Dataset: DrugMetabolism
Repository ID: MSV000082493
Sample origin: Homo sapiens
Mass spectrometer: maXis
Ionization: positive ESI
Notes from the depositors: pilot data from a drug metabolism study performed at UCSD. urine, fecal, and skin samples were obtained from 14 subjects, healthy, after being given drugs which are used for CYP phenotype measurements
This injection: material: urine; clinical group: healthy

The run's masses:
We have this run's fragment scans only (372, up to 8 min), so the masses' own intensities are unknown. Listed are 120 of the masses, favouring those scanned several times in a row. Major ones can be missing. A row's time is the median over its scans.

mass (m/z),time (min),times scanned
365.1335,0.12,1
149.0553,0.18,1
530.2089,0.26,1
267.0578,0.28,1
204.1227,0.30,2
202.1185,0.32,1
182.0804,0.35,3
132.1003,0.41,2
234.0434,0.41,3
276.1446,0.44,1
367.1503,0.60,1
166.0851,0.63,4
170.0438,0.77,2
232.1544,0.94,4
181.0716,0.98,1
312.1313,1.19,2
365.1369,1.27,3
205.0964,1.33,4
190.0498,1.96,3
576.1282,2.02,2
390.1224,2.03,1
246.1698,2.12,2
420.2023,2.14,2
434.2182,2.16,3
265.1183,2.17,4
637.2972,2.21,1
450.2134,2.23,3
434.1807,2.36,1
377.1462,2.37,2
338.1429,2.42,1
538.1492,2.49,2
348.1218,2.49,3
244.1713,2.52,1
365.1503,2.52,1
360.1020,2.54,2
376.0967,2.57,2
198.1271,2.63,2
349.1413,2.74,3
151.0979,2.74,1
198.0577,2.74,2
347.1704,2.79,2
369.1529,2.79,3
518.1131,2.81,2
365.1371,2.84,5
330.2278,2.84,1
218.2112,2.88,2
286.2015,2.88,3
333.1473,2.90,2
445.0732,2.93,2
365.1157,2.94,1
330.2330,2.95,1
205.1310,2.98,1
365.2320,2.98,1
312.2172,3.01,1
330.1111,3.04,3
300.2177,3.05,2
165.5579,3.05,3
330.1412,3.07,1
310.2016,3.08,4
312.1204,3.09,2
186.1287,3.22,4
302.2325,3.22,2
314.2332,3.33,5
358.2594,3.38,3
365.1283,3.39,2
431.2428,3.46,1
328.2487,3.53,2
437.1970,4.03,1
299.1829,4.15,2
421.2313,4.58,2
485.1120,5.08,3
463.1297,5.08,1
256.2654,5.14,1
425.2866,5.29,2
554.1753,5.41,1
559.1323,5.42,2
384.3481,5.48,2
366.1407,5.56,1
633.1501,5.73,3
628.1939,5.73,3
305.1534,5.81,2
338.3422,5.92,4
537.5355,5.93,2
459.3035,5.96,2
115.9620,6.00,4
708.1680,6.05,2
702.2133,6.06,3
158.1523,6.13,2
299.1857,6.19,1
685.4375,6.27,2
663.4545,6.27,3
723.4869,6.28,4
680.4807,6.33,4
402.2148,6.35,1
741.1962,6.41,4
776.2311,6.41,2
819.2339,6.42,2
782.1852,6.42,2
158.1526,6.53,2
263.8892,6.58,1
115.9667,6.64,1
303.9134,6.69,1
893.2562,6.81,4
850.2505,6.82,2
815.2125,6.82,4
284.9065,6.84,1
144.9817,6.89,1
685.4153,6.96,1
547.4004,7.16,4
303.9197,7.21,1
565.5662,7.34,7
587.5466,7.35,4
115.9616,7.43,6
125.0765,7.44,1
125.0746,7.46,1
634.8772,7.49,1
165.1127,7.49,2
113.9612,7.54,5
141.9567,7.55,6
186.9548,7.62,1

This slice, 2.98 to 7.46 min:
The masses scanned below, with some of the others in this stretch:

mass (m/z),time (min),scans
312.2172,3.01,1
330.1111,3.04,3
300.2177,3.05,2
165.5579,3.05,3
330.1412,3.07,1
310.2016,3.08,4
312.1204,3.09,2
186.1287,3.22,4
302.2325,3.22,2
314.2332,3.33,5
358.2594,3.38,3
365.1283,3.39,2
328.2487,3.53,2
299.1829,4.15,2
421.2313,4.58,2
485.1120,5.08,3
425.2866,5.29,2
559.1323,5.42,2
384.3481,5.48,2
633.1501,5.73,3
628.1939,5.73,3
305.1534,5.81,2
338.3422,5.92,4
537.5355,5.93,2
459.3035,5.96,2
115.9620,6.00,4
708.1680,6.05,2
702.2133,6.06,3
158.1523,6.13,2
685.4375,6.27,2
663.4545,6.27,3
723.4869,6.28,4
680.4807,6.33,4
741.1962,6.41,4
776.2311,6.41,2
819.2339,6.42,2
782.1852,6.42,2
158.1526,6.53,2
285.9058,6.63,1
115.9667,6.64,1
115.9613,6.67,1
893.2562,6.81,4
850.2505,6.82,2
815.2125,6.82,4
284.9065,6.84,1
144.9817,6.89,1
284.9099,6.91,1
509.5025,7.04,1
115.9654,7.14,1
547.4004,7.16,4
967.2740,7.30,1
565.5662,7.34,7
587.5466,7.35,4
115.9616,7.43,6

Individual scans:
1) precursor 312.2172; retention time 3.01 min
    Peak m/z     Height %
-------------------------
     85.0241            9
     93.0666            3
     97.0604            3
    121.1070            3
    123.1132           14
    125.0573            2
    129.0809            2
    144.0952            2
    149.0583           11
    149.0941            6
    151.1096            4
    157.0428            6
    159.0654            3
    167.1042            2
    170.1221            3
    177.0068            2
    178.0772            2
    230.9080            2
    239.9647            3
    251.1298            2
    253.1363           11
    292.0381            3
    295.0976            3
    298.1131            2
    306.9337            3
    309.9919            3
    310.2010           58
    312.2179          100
Composition C17H30NO4+; not identified further.

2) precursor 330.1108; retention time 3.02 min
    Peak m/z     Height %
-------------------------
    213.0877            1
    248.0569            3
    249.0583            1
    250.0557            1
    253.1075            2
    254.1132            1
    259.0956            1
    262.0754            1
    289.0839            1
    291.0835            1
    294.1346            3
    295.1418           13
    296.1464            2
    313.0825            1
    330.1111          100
Ion formula probably C16H17ClN5O+.
Peak assignments:
248.0569 C12H11ClN3O+ loss of C4H6N2
253.1075 C14H13N4O+ loss of C2H4ClN
262.0754 C13H13ClN3O+ loss of C3H4N2
289.0839 C14H14ClN4O+ loss of C2H3N
294.1346 C16H16N5O+ loss of HCl
330.1111 C16H17ClN5O+ precursor

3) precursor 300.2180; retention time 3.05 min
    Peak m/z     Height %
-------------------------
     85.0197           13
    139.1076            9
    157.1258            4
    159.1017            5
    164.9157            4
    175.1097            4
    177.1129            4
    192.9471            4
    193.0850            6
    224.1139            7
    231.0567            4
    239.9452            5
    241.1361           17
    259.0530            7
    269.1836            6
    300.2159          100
Ion formula probably C16H30NO4+. A better scan would help confirm this.

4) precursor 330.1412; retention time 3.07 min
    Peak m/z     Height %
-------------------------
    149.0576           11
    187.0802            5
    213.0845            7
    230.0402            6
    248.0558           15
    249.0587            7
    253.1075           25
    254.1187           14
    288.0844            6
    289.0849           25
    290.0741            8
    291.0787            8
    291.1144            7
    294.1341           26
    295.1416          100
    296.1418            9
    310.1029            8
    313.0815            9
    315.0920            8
Reads as metal adduct ion.

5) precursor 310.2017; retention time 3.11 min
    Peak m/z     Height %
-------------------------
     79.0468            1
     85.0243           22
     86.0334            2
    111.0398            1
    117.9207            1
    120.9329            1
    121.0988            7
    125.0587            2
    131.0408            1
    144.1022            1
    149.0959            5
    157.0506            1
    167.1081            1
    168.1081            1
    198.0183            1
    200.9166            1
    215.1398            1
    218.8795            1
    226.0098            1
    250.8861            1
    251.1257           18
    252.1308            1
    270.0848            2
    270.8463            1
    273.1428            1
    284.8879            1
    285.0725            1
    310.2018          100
Composition C17H28NO4+; not identified further.

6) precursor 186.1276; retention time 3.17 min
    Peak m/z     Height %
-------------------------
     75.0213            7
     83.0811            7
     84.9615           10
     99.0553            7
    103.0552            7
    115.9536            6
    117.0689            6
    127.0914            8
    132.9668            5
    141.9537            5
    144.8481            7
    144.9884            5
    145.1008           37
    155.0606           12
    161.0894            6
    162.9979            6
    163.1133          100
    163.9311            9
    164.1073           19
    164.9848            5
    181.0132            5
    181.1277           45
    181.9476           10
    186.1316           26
Low-mass fragments fit 145.1008 C11H13+.

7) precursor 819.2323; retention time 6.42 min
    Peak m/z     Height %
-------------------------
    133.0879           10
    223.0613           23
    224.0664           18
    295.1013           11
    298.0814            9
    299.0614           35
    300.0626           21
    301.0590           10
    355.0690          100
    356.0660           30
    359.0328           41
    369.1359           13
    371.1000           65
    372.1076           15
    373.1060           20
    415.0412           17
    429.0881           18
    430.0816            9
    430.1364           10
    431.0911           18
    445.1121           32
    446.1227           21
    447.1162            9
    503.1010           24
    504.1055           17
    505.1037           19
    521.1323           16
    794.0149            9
Reads as siloxane background ion.

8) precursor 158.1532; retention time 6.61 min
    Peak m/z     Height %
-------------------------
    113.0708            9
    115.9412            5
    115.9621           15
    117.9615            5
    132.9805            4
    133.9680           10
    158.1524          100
Reads as inorganic or metal-containing ion. A better scan would help confirm this.

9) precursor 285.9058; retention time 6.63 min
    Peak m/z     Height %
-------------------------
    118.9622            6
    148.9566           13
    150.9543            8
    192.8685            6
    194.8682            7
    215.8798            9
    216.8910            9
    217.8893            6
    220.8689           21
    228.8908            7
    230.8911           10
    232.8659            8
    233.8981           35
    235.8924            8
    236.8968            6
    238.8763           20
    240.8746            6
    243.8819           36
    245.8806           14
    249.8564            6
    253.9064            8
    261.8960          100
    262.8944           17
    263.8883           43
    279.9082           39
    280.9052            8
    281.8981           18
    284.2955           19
Reads as inorganic or metal-containing ion.

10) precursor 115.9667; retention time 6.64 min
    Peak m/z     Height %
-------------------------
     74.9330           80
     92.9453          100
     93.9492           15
Likely nickel adduct ion: NiC2H4NO+.

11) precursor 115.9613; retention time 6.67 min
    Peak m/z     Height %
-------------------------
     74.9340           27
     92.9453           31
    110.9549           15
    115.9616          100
Reads as inorganic or metal-containing ion.

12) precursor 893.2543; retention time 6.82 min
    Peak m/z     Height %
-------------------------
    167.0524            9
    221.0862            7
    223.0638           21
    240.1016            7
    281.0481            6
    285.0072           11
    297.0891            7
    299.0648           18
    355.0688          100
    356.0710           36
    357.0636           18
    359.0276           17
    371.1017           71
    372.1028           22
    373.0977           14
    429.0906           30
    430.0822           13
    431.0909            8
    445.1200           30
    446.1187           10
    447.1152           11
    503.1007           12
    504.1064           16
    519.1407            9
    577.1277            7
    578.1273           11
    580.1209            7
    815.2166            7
Reads as siloxane background ion. A better scan would help confirm this.

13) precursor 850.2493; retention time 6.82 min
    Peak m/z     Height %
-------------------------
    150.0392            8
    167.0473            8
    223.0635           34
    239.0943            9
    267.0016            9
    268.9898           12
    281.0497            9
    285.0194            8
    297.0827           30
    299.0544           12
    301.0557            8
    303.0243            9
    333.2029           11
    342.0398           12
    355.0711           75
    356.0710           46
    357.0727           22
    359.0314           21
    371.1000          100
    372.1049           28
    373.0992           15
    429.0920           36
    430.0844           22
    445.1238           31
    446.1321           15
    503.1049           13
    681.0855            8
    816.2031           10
Reads as siloxane background ion. A better scan would help confirm this.

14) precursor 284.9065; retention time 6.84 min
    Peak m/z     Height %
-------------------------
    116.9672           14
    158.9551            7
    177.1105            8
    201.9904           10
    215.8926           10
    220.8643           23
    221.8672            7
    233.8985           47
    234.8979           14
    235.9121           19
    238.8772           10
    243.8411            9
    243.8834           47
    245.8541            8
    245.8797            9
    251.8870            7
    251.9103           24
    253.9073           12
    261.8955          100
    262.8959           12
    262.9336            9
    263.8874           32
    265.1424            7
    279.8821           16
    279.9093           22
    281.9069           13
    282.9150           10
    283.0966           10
Reads as inorganic or metal-containing ion.

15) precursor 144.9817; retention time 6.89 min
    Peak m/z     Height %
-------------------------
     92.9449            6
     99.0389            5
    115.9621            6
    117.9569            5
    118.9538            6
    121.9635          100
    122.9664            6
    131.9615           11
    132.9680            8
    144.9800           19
Reads as inorganic or metal-containing ion.

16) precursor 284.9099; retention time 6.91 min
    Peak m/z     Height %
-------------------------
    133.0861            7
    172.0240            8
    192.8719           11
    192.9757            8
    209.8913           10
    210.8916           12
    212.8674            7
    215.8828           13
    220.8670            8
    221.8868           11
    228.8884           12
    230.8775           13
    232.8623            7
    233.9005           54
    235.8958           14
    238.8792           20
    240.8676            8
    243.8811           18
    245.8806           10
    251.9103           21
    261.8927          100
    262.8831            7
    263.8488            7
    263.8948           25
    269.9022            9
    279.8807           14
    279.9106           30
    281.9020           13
Reads as inorganic or metal-containing ion.

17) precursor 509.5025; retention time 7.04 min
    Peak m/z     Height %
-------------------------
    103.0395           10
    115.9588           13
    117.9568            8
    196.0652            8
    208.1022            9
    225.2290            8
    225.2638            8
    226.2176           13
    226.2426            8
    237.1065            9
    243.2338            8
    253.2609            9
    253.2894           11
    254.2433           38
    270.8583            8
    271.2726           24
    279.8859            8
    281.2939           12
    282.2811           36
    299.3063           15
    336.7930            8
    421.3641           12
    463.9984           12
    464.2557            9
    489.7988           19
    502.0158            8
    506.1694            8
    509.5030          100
Composition C32H65N2O2+; not identified further. A better scan would help confirm this.

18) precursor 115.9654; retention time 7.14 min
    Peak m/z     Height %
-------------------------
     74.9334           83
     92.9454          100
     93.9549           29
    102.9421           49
Reads as inorganic or metal-containing ion.

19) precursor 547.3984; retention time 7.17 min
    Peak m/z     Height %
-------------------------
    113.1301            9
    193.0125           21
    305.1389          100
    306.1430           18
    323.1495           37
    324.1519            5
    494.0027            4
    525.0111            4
Likely formula C33H54O6 ([M+H]+, ion C33H55O6+). Class: Benzene and substituted derivatives.
Peak assignments:
193.0125 C9H5O5+
305.1389 C17H21O5+
323.1495 C17H23O6+

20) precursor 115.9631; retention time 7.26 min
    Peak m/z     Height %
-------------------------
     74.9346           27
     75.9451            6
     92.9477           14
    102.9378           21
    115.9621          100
Reads as inorganic or metal-containing ion. A better scan would help confirm this.

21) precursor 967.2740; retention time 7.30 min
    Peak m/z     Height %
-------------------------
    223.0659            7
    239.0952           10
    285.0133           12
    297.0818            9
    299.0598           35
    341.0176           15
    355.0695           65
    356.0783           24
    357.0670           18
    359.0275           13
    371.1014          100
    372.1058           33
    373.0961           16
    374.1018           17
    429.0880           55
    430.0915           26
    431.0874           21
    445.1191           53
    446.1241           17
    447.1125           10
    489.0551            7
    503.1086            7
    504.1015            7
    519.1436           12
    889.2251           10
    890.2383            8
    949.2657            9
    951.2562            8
Reads as siloxane background ion. A better scan would help confirm this.

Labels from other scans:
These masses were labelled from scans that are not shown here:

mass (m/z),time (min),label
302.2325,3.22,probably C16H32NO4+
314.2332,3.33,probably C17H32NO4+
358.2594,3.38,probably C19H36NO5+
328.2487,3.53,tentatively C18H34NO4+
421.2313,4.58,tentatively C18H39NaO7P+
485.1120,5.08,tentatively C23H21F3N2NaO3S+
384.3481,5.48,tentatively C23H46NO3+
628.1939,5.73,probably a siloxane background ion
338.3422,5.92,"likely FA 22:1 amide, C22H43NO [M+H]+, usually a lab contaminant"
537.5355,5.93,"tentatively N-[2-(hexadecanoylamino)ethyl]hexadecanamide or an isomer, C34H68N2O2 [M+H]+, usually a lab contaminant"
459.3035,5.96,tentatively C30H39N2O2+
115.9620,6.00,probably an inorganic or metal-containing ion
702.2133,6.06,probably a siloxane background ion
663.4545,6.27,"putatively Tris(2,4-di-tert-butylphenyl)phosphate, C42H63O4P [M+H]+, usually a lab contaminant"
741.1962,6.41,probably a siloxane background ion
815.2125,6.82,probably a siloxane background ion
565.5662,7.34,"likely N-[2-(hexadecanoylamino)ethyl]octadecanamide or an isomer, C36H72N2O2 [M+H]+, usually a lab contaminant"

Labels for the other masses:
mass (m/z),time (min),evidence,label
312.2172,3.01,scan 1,probably C17H30NO4+
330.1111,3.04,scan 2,tentatively C16H17ClN5O+
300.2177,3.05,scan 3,tentatively C16H30NO4+
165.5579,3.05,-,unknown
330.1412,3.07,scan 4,probably a metal adduct ion
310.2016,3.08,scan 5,probably C17H28NO4+
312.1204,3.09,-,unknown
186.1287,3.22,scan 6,unknown
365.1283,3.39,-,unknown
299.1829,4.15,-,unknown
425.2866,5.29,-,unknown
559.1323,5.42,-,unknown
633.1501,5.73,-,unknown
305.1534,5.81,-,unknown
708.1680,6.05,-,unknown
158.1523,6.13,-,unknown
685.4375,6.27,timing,"probably [M+Na]+ of the molecule that gives 663.4545 (putatively Tris(2,4-di-tert-butylphenyl)phosphate), usually a lab contaminant"
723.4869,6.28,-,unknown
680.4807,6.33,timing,"probably [M+NH4]+ of the molecule that gives 663.4545 (putatively Tris(2,4-di-tert-butylphenyl)phosphate), usually a lab contaminant"
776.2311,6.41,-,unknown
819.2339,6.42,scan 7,probably a siloxane background ion
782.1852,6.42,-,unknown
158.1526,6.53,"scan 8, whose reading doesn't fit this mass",unknown
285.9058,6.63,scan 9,probably an inorganic or metal-containing ion
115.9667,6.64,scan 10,probably a nickel adduct ion
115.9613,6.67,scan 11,probably an inorganic or metal-containing ion
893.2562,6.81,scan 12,probably a siloxane background ion
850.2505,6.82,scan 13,probably a siloxane background ion
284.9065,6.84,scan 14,probably an inorganic or metal-containing ion
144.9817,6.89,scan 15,probably an inorganic or metal-containing ion
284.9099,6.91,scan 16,probably an inorganic or metal-containing ion
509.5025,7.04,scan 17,probably C32H65N2O2+
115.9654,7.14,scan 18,probably an inorganic or metal-containing ion
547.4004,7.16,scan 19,probably C33H54O6 [M+H]+
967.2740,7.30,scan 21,probably a siloxane background ion
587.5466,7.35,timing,"probably [M+Na]+ of the molecule that gives 565.5662 (likely N-[2-(hexadecanoylamino)ethyl]octadecanamide or an isomer), usually a lab contaminant"
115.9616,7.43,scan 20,probably an inorganic or metal-containing ion

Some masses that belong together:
- At 6.27 min, 3 masses probably come from one molecule, putatively Tris(2,4-di-tert-butylphenyl)phosphate (C42H63O4P), usually a lab contaminant: 663.4545 [M+H]+, 685.4375 [M+Na]+ and 680.4807 [M+NH4]+.
- At 7.34 min, 2 masses probably come from one molecule, likely N-[2-(hexadecanoylamino)ethyl]octadecanamide or an isomer (C36H72N2O2), usually a lab contaminant: 565.5662 [M+H]+ and 587.5466 [M+Na]+.